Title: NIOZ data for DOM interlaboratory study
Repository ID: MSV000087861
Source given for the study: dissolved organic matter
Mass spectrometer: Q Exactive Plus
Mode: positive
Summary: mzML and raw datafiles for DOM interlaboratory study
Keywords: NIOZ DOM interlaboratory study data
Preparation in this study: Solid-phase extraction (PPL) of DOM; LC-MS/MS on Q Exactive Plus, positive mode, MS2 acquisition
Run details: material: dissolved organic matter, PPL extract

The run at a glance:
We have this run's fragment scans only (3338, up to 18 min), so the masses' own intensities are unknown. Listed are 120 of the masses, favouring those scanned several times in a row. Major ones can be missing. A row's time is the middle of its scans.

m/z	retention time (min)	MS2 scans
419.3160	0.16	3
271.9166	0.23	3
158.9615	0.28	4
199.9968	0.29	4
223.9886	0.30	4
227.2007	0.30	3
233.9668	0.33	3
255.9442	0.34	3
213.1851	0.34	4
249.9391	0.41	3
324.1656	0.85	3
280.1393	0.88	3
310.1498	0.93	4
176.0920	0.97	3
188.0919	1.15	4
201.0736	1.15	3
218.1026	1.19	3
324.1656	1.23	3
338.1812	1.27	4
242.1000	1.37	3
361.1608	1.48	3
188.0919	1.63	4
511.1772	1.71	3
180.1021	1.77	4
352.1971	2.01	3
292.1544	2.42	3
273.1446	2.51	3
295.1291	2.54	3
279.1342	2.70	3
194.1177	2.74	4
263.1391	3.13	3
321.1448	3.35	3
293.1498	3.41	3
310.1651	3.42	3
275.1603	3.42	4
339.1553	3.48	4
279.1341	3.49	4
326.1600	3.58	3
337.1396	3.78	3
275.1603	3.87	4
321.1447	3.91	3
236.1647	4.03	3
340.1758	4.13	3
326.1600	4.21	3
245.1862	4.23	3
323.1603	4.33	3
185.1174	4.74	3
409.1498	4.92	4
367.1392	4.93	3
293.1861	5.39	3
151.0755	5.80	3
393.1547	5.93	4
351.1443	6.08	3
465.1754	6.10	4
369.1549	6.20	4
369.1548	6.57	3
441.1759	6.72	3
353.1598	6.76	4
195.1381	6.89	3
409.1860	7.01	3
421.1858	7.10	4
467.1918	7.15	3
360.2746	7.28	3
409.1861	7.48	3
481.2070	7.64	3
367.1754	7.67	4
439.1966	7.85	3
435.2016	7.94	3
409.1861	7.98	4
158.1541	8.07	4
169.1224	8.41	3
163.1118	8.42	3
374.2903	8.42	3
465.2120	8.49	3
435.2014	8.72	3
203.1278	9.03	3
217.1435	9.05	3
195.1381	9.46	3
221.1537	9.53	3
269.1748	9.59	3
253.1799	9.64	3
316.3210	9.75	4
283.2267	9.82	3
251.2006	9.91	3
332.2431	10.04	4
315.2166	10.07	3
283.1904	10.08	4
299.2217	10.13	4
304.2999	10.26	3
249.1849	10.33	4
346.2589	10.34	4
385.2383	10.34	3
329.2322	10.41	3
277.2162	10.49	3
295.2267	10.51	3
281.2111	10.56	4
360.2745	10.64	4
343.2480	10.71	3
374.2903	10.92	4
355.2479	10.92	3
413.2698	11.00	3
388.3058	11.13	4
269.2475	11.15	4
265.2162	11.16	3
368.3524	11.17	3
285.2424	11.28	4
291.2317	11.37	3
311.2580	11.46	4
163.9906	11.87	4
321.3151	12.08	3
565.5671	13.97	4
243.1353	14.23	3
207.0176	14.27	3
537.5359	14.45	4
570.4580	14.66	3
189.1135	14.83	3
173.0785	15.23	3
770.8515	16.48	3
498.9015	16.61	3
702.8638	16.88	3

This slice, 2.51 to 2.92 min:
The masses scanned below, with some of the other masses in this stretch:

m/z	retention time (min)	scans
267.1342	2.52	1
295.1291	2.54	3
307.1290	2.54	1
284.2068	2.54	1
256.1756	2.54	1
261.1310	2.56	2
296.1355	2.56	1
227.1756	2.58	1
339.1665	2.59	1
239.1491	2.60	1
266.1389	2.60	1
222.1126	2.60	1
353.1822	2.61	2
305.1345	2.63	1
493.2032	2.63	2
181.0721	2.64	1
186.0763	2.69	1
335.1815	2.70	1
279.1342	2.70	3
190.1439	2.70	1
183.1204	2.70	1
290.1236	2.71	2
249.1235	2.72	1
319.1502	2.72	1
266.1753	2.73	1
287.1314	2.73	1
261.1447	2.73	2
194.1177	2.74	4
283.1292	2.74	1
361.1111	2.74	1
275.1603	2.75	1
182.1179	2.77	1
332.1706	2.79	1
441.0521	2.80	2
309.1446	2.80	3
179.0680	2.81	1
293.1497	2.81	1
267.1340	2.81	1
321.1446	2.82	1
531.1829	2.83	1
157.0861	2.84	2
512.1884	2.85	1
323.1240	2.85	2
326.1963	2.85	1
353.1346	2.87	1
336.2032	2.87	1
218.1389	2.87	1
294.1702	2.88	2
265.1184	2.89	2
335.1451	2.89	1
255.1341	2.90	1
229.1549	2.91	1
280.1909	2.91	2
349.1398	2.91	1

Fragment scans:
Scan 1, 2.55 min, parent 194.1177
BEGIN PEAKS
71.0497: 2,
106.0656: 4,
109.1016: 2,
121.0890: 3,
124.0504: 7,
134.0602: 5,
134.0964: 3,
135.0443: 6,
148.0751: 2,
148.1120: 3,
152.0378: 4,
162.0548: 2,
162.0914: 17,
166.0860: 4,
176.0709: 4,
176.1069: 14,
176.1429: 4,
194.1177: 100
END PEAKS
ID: C11H16NO2+; most likely C11H15NO2 as [M+H]+. No structure assigned. (p = 0.73).
Assigned peaks:
194.1177 C11H16NO2+ precursor
176.1069 C11H14NO+
166.0860 C9H12NO2+
162.0914 C10H12NO+
148.1120 C10H14N+
135.0443 C8H7O2+
134.0964 C9H12N+
134.0602 C8H8NO+
121.0890 C8H11N+•
109.1016 C8H13+
106.0656 C7H8N+
71.0497 C4H7O+

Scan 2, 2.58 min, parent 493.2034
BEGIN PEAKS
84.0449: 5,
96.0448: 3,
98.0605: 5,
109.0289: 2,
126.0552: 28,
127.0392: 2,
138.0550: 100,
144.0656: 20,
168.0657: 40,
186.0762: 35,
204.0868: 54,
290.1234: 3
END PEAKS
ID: Composition C20H33N2O12+; not identified further. (p = 1.00). Likely class: Organooxygen compounds.
Assigned peaks:
204.0868 C8H14NO5+
186.0762 C8H12NO4+
168.0657 C8H10NO3+
144.0656 C6H10NO3+
138.0550 C7H8NO2+
126.0552 C6H8NO2+
98.0605 C5H8NO+
84.0449 C4H6NO+

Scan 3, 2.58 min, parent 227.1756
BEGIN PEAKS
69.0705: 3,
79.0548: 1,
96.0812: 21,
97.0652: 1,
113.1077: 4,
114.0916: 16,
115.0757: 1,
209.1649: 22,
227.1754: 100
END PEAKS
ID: Composition C12H23N2O2+; not identified further. (p = 0.99).
Assigned peaks:
227.1754 C12H23N2O2+ precursor
209.1649 C12H21N2O+
115.0757 C6H11O2+
114.0916 C6H12NO+
113.1077 C6H13N2+
97.0652 C6H9O+
96.0812 C6H10N+
79.0548 C6H7+
69.0705 C5H9+

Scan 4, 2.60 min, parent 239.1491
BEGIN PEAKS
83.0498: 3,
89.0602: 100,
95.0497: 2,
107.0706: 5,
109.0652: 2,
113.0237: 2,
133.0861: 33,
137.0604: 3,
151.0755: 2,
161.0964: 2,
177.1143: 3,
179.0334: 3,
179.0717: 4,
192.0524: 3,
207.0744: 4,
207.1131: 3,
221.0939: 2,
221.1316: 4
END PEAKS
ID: Composition C10H23O6+; not identified further. (p = 0.99). Likely class: Organooxygen compounds. Possibly formed in the source.
Assigned peaks:
133.0861 C6H13O3+
107.0706 C4H11O3+
89.0602 C4H9O2+

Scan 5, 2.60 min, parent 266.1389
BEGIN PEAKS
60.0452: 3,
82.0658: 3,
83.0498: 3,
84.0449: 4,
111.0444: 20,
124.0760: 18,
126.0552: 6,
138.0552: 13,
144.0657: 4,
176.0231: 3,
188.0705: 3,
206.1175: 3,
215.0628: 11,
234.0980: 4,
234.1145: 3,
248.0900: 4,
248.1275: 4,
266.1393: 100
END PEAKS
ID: Composition C14H20NO4+; not identified further. (p = 0.97).
Assigned peaks:
266.1393 C14H20NO4+ precursor
206.1175 C12H16NO2+
188.0705 C11H10NO2+
144.0657 C6H10NO3+
138.0552 C7H8NO2+
126.0552 C6H8NO2+
124.0760 C7H10NO+
111.0444 C6H7O2+
84.0449 C4H6NO+
83.0498 C5H7O+
82.0658 C5H8N+
60.0452 C2H6NO+

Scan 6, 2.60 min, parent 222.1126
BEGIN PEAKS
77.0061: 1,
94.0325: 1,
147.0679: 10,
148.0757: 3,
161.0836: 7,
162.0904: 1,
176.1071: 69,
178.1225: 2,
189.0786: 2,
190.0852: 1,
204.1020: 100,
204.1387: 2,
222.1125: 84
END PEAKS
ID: C12H16NO3+; most likely C12H15NO3 as [M+H]+. No structure assigned. (p = 0.92).
Assigned peaks:
222.1125 C12H16NO3+ precursor
204.1020 C12H14NO2+
176.1071 C11H14NO+
147.0679 C9H9NO+•

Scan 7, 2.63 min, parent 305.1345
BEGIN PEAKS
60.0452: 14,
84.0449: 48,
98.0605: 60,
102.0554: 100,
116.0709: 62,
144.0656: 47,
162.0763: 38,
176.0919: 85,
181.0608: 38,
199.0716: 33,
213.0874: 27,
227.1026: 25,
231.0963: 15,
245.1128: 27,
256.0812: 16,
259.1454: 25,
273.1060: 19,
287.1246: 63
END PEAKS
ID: C12H21N2O7+; most likely C12H20N2O7 as [M+H]+. No structure assigned. (p = 0.99). Likely class: Carboxylic acids and derivatives.
Assigned peaks:
287.1246 C12H19N2O6+
227.1026 C10H15N2O4+
213.0874 C9H13N2O4+
199.0716 C8H11N2O4+
176.0919 C7H14NO4+
162.0763 C6H12NO4+
144.0656 C6H10NO3+
116.0709 C5H10NO2+
102.0554 C4H8NO2+
98.0605 C5H8NO+
84.0449 C4H6NO+
60.0452 C2H6NO+

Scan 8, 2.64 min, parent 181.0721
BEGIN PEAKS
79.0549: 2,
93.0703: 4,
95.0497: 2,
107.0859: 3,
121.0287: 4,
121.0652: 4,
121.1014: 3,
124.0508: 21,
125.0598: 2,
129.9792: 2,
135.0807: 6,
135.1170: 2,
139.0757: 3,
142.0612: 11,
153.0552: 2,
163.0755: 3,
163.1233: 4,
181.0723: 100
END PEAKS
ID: C7H9N4O2+; most likely C7H8N4O2 as [M+H]+. No structure assigned. (p = 0.94).
Ranked candidates for C7H8N4O2 [M+H]+:
Theophylline, Cn1c(=O)c2[nH]cnc2n(C)c1=O 19%
1,9-dimethyl-7H-purine-6,8-dione, Cn1cnc2c([nH]c(=O)n2C)c1=O 4%
other 77%
Assigned peaks:
181.0723 C7H9N4O2+ precursor
142.0612 C5H8N3O2+
124.0508 C5H6N3O+

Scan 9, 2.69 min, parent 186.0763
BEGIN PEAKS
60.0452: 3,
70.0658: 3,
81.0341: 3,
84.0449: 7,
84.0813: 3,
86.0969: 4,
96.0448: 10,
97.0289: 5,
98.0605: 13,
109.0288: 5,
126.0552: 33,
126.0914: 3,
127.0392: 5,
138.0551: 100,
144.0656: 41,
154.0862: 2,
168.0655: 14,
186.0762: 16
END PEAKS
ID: Composition C8H12NO4+; not identified further. (p = 1.00). Likely class: Organooxygen compounds.
Assigned peaks:
186.0762 C8H12NO4+ precursor
168.0655 C8H10NO3+
144.0656 C6H10NO3+
138.0551 C7H8NO2+
127.0392 C6H7O3+
126.0552 C6H8NO2+
109.0288 C6H5O2+
98.0605 C5H8NO+
97.0289 C5H5O2+
96.0448 C5H6NO+
84.0449 C4H6NO+

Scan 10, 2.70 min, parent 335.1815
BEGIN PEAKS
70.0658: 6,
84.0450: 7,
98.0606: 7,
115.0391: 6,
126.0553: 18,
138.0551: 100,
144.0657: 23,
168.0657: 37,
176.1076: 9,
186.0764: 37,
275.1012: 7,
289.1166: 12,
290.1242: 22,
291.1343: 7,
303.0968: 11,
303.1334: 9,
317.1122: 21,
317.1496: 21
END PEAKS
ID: Best ion formula, uncertain: C14H27N2O7+. (p = 0.77). Likely class: Organooxygen compounds.
Assigned peaks:
290.1242 C12H20NO7+
289.1166 C12H19NO7+•
186.0764 C8H12NO4+
176.1076 C11H14NO+
168.0657 C8H10NO3+
144.0657 C6H10NO3+
138.0551 C7H8NO2+
126.0553 C6H8NO2+
115.0391 C5H7O3+
98.0606 C5H8NO+
84.0450 C4H6NO+
70.0658 C4H8N+

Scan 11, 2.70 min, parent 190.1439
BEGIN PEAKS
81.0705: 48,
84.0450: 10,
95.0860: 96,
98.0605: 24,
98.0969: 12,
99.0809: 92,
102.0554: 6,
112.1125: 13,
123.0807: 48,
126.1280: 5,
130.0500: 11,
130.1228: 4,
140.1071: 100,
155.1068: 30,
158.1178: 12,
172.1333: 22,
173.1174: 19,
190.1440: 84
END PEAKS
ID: C9H20NO3+; most likely C9H19NO3 as [M+H]+. No structure assigned. (p = 0.90).
Assigned peaks:
190.1440 C9H20NO3+ precursor
173.1174 C9H17O3+
172.1333 C9H18NO2+
158.1178 C8H16NO2+
155.1068 C9H15O2+
140.1071 C8H14NO+
130.1228 C7H16NO+
126.1280 C8H16N+
123.0807 C8H11O+
112.1125 C7H14N+
102.0554 C4H8NO2+
99.0809 C6H11O+
98.0969 C6H12N+
98.0605 C5H8NO+
95.0860 C7H11+
84.0450 C4H6NO+
81.0705 C6H9+

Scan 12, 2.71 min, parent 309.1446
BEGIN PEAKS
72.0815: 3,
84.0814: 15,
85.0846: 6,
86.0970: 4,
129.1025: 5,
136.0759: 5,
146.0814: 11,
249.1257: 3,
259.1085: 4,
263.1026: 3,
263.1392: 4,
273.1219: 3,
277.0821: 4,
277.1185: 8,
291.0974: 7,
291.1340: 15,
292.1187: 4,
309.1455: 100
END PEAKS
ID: Composition C15H21N2O5+; not identified further. (p = 0.99).
Assigned peaks:
309.1455 C15H21N2O5+ precursor
292.1187 C15H18NO5+
291.1340 C15H19N2O4+
277.1185 C14H17N2O4+
263.1392 C14H19N2O3+
263.1026 C13H15N2O4+
259.1085 C14H15N2O3+
146.0814 C6H12NO3+
136.0759 C8H10NO+
129.1025 C6H13N2O+
86.0970 C5H12N+
84.0814 C5H10N+
72.0815 C4H10N+

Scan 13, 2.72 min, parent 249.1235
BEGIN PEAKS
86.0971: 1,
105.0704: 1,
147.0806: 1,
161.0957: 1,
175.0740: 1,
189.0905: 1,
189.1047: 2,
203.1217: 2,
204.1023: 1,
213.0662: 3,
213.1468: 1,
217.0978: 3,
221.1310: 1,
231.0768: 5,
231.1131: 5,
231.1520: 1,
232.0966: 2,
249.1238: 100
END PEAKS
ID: Best ion formula, uncertain: C13H17N2O3+. (p = 0.83).
Assigned peaks:
249.1238 C13H17N2O3+ precursor
232.0966 C13H14NO3+
231.1131 C13H15N2O2+
217.0978 C12H13N2O2+
204.1023 C12H14NO2+
161.0957 C11H13O+
147.0806 C10H11O+
105.0704 C8H9+
86.0971 C5H12N+

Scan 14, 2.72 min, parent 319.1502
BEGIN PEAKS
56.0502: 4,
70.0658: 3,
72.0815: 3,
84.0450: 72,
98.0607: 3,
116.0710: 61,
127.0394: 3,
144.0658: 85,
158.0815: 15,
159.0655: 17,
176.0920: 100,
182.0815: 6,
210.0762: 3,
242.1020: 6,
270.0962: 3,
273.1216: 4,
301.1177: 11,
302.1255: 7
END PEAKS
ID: C13H23N2O7+; most likely C13H22N2O7 as [M+H]+. No structure assigned. (p = 0.88). Likely class: Carboxylic acids and derivatives.
Ranked candidates for C13H22N2O7 [M+H]+:
COC(=O)CCC(NC(=O)CCC(N)C(=O)OC)C(=O)OC 47%
other 53%
Assigned peaks:
182.0815 C9H12NO3+
176.0920 C7H14NO4+
159.0655 C7H11O4+
158.0815 C7H12NO3+
144.0658 C6H10NO3+
116.0710 C5H10NO2+
84.0450 C4H6NO+
56.0502 C3H6N+

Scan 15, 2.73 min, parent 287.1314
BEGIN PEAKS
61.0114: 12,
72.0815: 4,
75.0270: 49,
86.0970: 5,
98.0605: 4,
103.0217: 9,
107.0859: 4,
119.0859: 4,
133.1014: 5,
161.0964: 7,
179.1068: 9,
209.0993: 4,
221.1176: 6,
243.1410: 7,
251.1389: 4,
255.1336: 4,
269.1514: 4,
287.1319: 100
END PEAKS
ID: Fragments with one fitting formula: 133.1014 C10H13+, 119.0859 C9H11+, 107.0859 C8H11+, 98.0605 C5H8NO+, 86.0970 C5H12N+, 72.0815 C4H10N+. Formula: undetermined. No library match.

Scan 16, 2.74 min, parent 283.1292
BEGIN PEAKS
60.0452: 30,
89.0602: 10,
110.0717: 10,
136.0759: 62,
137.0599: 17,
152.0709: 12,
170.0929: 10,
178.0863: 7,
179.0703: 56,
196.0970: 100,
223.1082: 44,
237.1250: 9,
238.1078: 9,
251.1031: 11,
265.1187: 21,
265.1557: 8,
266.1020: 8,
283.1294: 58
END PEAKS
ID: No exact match. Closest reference: Ser-Tyr, NC(CO)C(=O)NC(Cc1ccc(O)cc1)C(=O)O ([M+H]+ 269.1132), shifted by +14.0157 (+CH2). (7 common, 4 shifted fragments) Likely C13H18N2O5, observed as [M+H]+. The formula is firmer than the structure.
Assigned peaks:
283.1294 C13H19N2O5+ precursor
265.1187 C13H17N2O4+
251.1031 C12H15N2O4+
237.1250 C12H17N2O3+
223.1082 C11H15N2O3+
196.0970 C10H14NO3+
179.0703 C10H11O3+
178.0863 C10H12NO2+
137.0599 C8H9O2+
136.0759 C8H10NO+
60.0452 C2H6NO+

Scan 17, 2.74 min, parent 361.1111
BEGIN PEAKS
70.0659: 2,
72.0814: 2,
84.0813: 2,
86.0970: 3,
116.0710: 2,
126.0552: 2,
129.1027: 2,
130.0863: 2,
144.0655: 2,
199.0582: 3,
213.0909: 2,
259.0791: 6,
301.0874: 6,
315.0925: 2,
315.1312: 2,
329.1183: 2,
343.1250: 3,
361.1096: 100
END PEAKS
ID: Precursor loses C6H10O5 to 199.0582. Fragments with one fitting formula: 144.0655 C6H10NO3+, 130.0863 C6H12NO2+, 129.1027 C6H13N2O+, 126.0552 C6H8NO2+, 116.0710 C5H10NO2+, 86.0970 C5H12N+, 84.0813 C5H10N+, 72.0814 C4H10N+. Often a marker: 86.0970 (leucine or isoleucine immonium), 84.0813 (lysine or pipecolate immonium); isomers are possible. Formula: undetermined. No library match.

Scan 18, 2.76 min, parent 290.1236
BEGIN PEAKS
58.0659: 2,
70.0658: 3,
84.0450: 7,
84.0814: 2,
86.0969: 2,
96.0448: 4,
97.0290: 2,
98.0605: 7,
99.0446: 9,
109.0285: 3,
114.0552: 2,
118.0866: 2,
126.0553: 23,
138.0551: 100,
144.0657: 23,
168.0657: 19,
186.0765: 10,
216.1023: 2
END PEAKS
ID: Composition C12H20NO7+; not identified further. (p = 1.00). Likely class: Organooxygen compounds.
Assigned peaks:
186.0765 C8H12NO4+
168.0657 C8H10NO3+
144.0657 C6H10NO3+
138.0551 C7H8NO2+
126.0553 C6H8NO2+
99.0446 C5H7O2+
98.0605 C5H8NO+
96.0448 C5H6NO+
84.0450 C4H6NO+

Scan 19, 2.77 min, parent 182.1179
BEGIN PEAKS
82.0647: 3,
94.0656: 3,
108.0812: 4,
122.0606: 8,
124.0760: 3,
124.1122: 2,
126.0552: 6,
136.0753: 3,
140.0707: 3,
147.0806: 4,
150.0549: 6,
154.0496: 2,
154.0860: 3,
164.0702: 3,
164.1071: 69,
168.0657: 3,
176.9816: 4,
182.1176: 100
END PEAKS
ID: C10H16NO2+; most likely C10H15NO2 as [M+H]+. No structure assigned. (p = 0.91).
Assigned peaks:
182.1176 C10H16NO2+ precursor
164.1071 C10H14NO+
154.0860 C8H12NO2+
147.0806 C10H11O+
140.0707 C7H10NO2+
126.0552 C6H8NO2+
124.0760 C7H10NO+
122.0606 C7H8NO+
108.0812 C7H10N+
94.0656 C6H8N+

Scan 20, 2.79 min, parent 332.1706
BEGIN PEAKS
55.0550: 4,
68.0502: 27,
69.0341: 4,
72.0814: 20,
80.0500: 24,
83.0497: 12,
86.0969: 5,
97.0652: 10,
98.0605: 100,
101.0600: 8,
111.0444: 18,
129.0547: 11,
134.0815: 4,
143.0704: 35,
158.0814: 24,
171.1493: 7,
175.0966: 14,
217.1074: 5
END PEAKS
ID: C15H26NO7+; most likely C15H25NO7 as [M+H]+. No structure assigned. (p = 0.80).
Assigned peaks:
217.1074 C10H17O5+
175.0966 C8H15O4+
158.0814 C7H12NO3+
143.0704 C7H11O3+
129.0547 C6H9O3+
111.0444 C6H7O2+
101.0600 C5H9O2+
98.0605 C5H8NO+
97.0652 C6H9O+
86.0969 C5H12N+
83.0497 C5H7O+
80.0500 C5H6N+
72.0814 C4H10N+
69.0341 C4H5O+
68.0502 C4H6N+

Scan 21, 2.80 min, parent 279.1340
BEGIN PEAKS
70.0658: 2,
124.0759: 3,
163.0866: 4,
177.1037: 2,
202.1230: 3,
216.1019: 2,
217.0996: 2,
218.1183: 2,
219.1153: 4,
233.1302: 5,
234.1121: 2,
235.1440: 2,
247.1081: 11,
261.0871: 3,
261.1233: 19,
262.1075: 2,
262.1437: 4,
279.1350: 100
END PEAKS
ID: Composition C14H19N2O4+; not identified further. (p = 0.95).
Assigned peaks:
279.1350 C14H19N2O4+ precursor
262.1075 C14H16NO4+
261.1233 C14H17N2O3+
247.1081 C13H15N2O3+
235.1440 C13H19N2O2+
218.1183 C13H16NO2+
216.1019 C13H14NO2+
202.1230 C13H16NO+
177.1037 C10H13N2O+
163.0866 C9H11N2O+
124.0759 C7H10NO+
70.0658 C4H8N+

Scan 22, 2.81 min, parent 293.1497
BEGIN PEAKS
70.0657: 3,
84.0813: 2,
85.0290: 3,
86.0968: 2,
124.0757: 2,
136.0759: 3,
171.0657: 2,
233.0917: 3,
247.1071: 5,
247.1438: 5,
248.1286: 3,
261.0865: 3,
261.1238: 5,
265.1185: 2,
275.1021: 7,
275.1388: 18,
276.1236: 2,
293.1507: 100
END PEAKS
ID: Composition C15H21N2O4+; not identified further.

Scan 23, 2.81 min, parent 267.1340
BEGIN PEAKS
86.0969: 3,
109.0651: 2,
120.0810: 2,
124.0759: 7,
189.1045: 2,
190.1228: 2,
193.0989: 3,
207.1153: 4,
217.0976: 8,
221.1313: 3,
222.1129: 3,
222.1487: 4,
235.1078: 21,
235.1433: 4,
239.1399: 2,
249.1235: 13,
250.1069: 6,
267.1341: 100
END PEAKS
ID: Composition C13H19N2O4+; not identified further. (p = 0.99).
Assigned peaks:
267.1341 C13H19N2O4+ precursor
249.1235 C13H17N2O3+
239.1399 C12H19N2O3+
235.1078 C12H15N2O3+
222.1129 C12H16NO3+
217.0976 C12H13N2O2+
190.1228 C12H16NO+
124.0759 C7H10NO+
120.0810 C8H10N+
109.0651 C7H9O+
86.0969 C5H12N+

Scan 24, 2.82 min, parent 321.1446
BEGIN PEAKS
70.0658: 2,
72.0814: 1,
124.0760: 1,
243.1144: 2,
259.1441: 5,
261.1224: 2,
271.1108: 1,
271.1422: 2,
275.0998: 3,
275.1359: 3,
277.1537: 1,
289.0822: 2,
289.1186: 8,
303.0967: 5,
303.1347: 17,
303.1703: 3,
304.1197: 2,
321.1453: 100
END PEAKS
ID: Composition C16H21N2O5+; not identified further. (p = 1.00).
Assigned peaks:
321.1453 C16H21N2O5+ precursor
304.1197 C16H18NO5+
303.1347 C16H19N2O4+
289.1186 C15H17N2O4+
259.1441 C15H19N2O2+
243.1144 C14H15N2O2+
124.0760 C7H10NO+
72.0814 C4H10N+
70.0658 C4H8N+

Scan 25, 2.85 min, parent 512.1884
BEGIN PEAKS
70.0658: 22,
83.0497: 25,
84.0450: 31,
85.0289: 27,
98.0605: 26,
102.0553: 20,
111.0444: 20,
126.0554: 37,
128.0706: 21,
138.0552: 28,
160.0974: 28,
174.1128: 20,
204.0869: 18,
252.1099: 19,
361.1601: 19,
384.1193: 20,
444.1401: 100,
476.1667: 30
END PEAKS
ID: Fragments with one fitting formula: 174.1128 C8H16NO3+, 160.0974 C7H14NO3+, 138.0552 C7H8NO2+, 128.0706 C6H10NO2+, 126.0554 C6H8NO2+, 111.0444 C6H7O2+, 102.0553 C4H8NO2+, 98.0605 C5H8NO+, 85.0289 C4H5O2+, 84.0450 C4H6NO+, 83.0497 C5H7O+, 70.0658 C4H8N+. Often a marker: 84.0450 (glutamate or glutamine fragment), 70.0658 (proline immonium); isomers are possible. Formula: undetermined. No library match.

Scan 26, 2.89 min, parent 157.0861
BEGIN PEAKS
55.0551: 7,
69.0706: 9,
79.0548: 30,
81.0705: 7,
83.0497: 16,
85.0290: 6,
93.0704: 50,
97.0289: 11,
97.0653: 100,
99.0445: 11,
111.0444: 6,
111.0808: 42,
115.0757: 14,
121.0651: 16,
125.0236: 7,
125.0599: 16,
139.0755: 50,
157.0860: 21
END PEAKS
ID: Composition C8H13O3+; not identified further. (p = 0.98).
Assigned peaks:
157.0860 C8H13O3+ precursor
139.0755 C8H11O2+
125.0599 C7H9O2+
121.0651 C8H9O+
115.0757 C6H11O2+
111.0808 C7H11O+
111.0444 C6H7O2+
99.0445 C5H7O2+
97.0653 C6H9O+
97.0289 C5H5O2+
93.0704 C7H9+
85.0290 C4H5O2+
83.0497 C5H7O+
81.0705 C6H9+
79.0548 C6H7+
69.0706 C5H9+
55.0551 C4H7+

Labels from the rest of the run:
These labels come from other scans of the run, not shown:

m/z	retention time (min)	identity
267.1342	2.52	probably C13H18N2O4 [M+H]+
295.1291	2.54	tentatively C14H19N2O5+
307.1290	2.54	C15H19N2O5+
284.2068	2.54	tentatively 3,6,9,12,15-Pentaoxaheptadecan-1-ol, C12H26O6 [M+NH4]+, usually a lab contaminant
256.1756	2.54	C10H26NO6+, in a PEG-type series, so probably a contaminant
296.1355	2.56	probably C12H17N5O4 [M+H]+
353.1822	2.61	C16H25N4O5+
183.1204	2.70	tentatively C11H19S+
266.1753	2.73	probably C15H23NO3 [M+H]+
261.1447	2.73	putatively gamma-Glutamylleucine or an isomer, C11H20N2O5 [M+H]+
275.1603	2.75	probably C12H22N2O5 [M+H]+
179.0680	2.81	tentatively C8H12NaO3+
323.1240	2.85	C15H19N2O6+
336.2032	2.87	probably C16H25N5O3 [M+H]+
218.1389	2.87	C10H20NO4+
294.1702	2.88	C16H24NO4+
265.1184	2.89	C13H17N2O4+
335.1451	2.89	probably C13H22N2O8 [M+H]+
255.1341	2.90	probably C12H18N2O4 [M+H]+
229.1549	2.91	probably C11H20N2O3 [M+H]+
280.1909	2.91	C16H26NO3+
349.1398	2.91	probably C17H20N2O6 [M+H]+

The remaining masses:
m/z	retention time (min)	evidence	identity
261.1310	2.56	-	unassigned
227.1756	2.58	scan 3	C12H23N2O2+
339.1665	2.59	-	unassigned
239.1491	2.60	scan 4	C10H23O6+
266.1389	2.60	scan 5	C14H20NO4+
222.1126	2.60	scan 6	probably C12H15NO3 [M+H]+
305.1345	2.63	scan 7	probably C12H20N2O7 [M+H]+
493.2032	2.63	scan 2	C20H33N2O12+
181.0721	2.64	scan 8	probably C7H8N4O2 [M+H]+
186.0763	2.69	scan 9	C8H12NO4+
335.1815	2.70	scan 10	tentatively C14H27N2O7+
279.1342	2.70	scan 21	C14H19N2O4+
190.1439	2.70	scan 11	probably C9H19NO3 [M+H]+
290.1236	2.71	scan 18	C12H20NO7+
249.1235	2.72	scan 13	tentatively C13H17N2O3+
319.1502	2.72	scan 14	probably C13H22N2O7 [M+H]+
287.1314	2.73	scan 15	unassigned
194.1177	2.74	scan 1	probably C11H15NO2 [M+H]+
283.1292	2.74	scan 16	probably C13H18N2O5 [M+H]+
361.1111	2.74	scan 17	unassigned
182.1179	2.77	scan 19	probably C10H15NO2 [M+H]+
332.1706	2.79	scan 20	probably C15H25NO7 [M+H]+
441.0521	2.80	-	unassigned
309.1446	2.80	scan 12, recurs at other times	C15H21N2O5+ (perhaps background, or a peak's tail)
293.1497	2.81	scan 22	probably C15H21N2O4+
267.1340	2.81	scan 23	C13H19N2O4+
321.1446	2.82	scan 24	C16H21N2O5+
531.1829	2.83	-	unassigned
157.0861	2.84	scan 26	C8H13O3+
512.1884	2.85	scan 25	unassigned
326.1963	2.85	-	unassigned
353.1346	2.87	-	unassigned